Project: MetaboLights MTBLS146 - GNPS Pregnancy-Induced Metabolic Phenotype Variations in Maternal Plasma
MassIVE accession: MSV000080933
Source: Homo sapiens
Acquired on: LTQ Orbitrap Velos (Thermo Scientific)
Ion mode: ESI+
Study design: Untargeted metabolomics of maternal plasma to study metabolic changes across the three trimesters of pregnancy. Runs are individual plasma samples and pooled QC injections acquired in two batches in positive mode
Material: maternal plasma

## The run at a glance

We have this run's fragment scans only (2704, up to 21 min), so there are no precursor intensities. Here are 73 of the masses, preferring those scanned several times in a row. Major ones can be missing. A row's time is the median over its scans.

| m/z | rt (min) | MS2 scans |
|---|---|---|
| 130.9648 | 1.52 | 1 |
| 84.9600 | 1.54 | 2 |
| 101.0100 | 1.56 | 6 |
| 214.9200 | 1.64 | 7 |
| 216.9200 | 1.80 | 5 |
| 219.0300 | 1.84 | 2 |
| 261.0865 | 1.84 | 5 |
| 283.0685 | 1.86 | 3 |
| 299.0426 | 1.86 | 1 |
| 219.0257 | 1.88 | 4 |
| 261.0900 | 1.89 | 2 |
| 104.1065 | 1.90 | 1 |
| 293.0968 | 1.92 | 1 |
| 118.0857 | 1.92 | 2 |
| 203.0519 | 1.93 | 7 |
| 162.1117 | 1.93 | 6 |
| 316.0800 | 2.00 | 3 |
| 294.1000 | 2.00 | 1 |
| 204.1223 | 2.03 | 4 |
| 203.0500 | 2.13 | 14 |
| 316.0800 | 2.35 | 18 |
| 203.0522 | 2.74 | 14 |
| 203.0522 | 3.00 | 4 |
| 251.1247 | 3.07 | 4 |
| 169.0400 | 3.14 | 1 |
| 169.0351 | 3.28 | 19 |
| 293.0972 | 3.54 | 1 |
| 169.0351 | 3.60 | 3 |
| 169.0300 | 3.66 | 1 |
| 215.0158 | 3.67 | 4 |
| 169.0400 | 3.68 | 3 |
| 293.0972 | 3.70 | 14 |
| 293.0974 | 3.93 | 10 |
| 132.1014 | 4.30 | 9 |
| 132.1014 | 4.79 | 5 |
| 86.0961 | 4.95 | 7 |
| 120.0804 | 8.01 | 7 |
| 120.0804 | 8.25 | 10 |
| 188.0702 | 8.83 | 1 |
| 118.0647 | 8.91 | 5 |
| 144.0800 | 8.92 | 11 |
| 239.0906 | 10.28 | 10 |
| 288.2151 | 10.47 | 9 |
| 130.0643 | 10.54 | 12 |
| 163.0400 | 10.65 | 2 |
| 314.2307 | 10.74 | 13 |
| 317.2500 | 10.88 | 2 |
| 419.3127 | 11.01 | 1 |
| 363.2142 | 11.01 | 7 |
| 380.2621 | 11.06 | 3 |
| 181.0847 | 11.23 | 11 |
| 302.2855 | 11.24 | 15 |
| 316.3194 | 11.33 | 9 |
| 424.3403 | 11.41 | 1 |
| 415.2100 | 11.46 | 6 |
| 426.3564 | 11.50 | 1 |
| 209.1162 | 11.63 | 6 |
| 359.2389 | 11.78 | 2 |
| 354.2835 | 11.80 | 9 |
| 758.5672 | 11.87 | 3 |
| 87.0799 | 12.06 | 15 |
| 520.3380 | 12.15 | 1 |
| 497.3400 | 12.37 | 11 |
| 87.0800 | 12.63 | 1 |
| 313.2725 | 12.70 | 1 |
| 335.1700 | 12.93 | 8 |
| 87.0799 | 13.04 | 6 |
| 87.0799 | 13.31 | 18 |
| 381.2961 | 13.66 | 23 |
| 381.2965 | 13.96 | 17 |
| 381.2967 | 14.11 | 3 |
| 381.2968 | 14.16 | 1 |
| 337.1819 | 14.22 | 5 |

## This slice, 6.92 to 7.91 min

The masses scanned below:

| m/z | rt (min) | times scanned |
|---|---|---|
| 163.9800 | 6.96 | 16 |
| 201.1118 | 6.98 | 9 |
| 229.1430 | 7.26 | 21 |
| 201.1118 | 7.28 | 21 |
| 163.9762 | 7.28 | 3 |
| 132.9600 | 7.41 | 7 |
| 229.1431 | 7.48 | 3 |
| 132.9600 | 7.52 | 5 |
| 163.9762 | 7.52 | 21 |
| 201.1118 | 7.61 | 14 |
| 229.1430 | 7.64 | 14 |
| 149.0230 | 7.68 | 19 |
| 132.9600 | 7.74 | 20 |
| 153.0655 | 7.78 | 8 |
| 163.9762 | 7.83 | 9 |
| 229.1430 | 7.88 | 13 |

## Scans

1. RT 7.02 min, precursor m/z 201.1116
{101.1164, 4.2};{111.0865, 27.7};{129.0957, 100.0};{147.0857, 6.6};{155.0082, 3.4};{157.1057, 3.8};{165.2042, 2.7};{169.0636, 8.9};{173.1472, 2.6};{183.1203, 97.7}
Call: Tentative composition C10H17O4+. A better scan would help confirm this. Much of the strong signal is not assigned to this ion.

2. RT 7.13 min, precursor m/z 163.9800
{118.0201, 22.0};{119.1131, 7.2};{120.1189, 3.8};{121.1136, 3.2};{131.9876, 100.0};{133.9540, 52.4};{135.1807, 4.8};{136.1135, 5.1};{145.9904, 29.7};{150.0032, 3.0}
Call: Likely inorganic or metal-containing ion. A better scan would help confirm this.

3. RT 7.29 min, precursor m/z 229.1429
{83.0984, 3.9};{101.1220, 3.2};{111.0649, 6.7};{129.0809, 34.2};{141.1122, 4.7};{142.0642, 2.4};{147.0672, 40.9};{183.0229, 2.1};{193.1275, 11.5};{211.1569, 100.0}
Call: Tentative composition C12H21O4+. A better scan would help confirm this. Much of the strong signal is not assigned to this ion.

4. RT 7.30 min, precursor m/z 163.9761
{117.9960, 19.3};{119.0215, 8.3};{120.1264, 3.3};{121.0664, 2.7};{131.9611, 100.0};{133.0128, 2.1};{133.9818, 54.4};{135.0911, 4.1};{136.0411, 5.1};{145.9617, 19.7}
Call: Likely inorganic or metal-containing ion. A better scan would help confirm this.

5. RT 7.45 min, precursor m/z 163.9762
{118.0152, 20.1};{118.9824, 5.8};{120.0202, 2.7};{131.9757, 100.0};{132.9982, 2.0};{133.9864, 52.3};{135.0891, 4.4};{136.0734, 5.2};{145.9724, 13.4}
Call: Likely inorganic or metal-containing ion. A better scan would help confirm this.

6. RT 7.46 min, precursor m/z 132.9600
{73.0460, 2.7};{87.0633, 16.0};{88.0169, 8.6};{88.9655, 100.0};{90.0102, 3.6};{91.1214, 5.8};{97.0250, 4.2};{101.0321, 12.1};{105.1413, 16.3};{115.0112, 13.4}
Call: Likely inorganic or metal-containing ion. A better scan would help confirm this.

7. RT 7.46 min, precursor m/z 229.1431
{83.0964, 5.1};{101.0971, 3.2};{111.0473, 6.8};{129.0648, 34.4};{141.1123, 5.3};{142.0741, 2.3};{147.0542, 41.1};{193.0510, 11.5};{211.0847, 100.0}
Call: Composition C12H21O4+; not identified further. A better scan would help confirm this. Much of the strong signal is not assigned to this ion.

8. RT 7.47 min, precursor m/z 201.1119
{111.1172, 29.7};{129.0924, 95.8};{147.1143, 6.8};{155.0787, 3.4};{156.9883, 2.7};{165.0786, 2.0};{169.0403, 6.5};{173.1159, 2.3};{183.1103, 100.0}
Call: Tentative composition C10H17O4+. A better scan would help confirm this.
Peak assignments: 111.1172 C8H15+ loss of C2H2O4; 129.0924 C7H13O2+ loss of C3H4O2

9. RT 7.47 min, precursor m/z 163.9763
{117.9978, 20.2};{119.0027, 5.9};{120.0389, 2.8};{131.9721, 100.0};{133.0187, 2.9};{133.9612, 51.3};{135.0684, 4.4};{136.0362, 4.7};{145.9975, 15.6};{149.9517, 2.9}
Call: Likely inorganic or metal-containing ion. A better scan would help confirm this.

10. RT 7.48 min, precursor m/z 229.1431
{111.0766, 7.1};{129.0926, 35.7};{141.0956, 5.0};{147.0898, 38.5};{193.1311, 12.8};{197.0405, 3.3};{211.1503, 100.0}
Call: Tentative composition C12H21O4+. A better scan would help confirm this. Much of the strong signal is not assigned to this ion.

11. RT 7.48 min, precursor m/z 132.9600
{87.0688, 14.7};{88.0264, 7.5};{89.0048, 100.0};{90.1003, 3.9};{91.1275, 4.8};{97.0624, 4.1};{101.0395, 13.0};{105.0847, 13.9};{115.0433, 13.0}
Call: Likely inorganic or metal-containing ion. A better scan would help confirm this.

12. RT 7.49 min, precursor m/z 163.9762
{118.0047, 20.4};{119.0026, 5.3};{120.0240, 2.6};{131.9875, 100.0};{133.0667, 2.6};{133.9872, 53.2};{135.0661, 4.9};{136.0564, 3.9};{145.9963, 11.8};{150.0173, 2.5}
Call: Probably not a sample metabolite as such: nickel adduct ion, NiC7H6O+. A better scan would help confirm this.

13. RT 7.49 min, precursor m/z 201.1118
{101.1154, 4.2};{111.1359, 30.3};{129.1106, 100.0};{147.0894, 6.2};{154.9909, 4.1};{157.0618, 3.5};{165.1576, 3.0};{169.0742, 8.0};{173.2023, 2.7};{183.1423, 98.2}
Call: Tentative composition C10H17O4+. A better scan would help confirm this. Much of the strong signal is not assigned to this ion.

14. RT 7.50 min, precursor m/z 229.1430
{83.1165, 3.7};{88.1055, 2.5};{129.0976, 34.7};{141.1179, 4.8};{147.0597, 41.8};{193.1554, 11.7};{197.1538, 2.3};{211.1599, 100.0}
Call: Composition C12H21O4+; not identified further. A better scan would help confirm this. Much of the strong signal is not assigned to this ion.

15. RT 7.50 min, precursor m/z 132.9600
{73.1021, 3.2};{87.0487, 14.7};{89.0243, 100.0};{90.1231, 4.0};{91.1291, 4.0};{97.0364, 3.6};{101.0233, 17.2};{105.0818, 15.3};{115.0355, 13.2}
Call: Likely inorganic or metal-containing ion. A better scan would help confirm this.

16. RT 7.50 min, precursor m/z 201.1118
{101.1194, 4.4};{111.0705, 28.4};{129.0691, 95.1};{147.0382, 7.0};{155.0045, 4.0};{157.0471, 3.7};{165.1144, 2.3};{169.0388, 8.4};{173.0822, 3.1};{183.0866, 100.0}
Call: Tentative composition C10H17O4+. A better scan would help confirm this. Much of the strong signal is not assigned to this ion.

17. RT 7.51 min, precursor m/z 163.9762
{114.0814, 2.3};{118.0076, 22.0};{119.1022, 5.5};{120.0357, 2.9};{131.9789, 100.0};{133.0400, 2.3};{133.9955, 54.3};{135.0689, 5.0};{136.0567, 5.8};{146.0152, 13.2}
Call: Probably not a sample metabolite as such: nickel adduct ion, NiC7H6O+. A better scan would help confirm this.

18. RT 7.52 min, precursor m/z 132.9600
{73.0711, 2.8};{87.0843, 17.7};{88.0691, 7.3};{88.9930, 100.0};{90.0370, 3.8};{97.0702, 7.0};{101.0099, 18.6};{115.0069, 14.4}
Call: Likely inorganic or metal-containing ion. A better scan would help confirm this.

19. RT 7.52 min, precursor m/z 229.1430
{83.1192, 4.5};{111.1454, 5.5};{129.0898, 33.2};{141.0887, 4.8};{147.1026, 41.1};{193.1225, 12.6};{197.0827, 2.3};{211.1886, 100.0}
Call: Tentative composition C12H21O4+. A better scan would help confirm this. Much of the strong signal is not assigned to this ion.

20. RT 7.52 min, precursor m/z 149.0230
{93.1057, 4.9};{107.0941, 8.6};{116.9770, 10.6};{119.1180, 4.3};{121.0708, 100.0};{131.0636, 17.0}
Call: Tentative composition C8H5O3+. A better scan would help confirm this. Much of the strong signal is not assigned to this ion.

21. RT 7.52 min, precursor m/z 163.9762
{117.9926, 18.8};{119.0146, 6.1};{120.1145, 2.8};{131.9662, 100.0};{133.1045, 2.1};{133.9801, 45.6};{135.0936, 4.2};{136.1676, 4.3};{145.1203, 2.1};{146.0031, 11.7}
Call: Likely inorganic or metal-containing ion. A better scan would help confirm this.

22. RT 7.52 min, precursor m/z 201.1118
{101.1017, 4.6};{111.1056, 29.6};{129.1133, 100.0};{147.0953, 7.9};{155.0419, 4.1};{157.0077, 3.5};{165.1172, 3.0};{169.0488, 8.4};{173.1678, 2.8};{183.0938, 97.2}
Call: Tentative composition C10H17O4+. A better scan would help confirm this. Much of the strong signal is not assigned to this ion.

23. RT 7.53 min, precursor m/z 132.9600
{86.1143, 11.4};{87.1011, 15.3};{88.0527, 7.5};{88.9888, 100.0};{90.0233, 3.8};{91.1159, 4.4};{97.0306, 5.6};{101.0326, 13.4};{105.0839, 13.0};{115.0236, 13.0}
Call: Likely inorganic or metal-containing ion. A better scan would help confirm this.

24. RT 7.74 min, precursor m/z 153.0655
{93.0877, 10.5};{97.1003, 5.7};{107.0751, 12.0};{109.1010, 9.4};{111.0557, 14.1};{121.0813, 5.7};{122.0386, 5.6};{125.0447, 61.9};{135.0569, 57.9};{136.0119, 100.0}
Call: Tentative composition C7H9N2O2+. A better scan would help confirm this. Much of the strong signal is not assigned to this ion.

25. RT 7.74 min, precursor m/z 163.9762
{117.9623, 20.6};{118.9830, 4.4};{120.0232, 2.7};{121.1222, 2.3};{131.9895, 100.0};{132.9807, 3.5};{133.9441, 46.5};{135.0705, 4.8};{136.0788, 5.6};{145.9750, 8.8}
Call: Likely inorganic or metal-containing ion. A better scan would help confirm this.

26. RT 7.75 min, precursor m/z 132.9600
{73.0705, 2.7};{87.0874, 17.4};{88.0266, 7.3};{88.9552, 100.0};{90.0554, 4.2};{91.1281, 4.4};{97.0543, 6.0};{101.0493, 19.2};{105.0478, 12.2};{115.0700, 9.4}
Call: Likely inorganic or metal-containing ion. A better scan would help confirm this.

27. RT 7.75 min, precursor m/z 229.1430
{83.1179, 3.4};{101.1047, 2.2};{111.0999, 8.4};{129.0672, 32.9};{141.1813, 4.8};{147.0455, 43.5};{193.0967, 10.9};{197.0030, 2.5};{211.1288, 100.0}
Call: Composition C12H21O4+; not identified further. A better scan would help confirm this.

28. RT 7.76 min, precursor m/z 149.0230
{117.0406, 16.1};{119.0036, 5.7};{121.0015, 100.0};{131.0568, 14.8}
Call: Tentative composition C8H5O3+. A better scan would help confirm this. Much of the strong signal is not assigned to this ion.

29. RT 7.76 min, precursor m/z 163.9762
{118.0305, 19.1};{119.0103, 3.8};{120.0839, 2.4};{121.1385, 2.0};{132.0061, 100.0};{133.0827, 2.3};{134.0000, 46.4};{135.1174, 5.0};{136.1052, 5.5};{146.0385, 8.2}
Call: Likely inorganic or metal-containing ion. A better scan would help confirm this.

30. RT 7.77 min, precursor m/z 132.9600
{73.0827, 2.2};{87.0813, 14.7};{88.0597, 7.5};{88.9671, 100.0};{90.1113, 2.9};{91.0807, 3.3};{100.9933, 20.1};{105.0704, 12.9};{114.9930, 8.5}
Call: Likely inorganic or metal-containing ion. A better scan would help confirm this.

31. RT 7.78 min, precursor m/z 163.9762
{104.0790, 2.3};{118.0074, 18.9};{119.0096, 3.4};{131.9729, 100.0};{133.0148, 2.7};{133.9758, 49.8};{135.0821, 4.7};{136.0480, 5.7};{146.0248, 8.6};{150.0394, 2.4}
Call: Likely inorganic or metal-containing ion. A better scan would help confirm this.

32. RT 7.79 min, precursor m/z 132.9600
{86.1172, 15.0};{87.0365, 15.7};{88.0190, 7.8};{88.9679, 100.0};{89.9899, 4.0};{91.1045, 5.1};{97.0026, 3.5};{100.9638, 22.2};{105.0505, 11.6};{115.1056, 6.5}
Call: Likely inorganic or metal-containing ion. A better scan would help confirm this.

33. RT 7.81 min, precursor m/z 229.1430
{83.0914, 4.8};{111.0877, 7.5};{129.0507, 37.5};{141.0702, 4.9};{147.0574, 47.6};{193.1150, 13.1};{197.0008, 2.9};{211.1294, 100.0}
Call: Likely formula C12H20O4 ([M+H]+, ion C12H21O4+).

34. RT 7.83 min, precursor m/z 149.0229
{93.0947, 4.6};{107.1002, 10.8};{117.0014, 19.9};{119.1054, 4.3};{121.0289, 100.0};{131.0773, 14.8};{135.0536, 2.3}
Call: Tentative composition C8H5O3+.
Peak assignments: 121.0289 C7H5O2+ loss of CO

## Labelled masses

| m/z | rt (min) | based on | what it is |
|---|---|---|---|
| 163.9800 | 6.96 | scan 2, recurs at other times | probably an inorganic or metal-containing ion (perhaps background, or a peak's tail) |
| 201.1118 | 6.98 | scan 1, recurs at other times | tentatively C10H17O4+ (the spectrum may be mixed) (perhaps background, or a peak's tail) |
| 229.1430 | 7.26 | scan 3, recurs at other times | tentatively C12H21O4+ (the spectrum may be mixed) (perhaps background, or a peak's tail) |
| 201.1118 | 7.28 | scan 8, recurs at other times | tentatively C10H17O4+ (perhaps background, or a peak's tail) |
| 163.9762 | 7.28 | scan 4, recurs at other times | probably an inorganic or metal-containing ion (perhaps background, or a peak's tail) |
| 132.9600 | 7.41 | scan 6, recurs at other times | probably an inorganic or metal-containing ion (perhaps background, or a peak's tail) |
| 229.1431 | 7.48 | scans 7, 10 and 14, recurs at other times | probably C12H21O4+ (the spectrum may be mixed) (perhaps background, or a peak's tail) |
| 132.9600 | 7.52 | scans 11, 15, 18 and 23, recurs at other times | probably an inorganic or metal-containing ion (perhaps background, or a peak's tail) |
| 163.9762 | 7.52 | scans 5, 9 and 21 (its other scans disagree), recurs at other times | probably an inorganic or metal-containing ion (perhaps background, or a peak's tail) |
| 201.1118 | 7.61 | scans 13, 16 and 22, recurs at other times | tentatively C10H17O4+ (the spectrum may be mixed) (perhaps background, or a peak's tail) |
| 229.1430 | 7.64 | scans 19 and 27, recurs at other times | tentatively C12H21O4+ (the spectrum may be mixed) (perhaps background, or a peak's tail) |
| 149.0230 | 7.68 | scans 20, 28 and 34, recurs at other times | tentatively C8H5O3+ (the spectrum may be mixed) (perhaps background, or a peak's tail) |
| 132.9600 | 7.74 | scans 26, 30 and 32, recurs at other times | probably an inorganic or metal-containing ion (perhaps background, or a peak's tail) |
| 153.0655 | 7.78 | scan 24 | tentatively C7H9N2O2+ (the spectrum may be mixed) |
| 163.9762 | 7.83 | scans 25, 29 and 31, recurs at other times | probably an inorganic or metal-containing ion (perhaps background, or a peak's tail) |
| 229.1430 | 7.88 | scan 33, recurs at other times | probably C12H20O4 [M+H]+ (perhaps background, or a peak's tail) |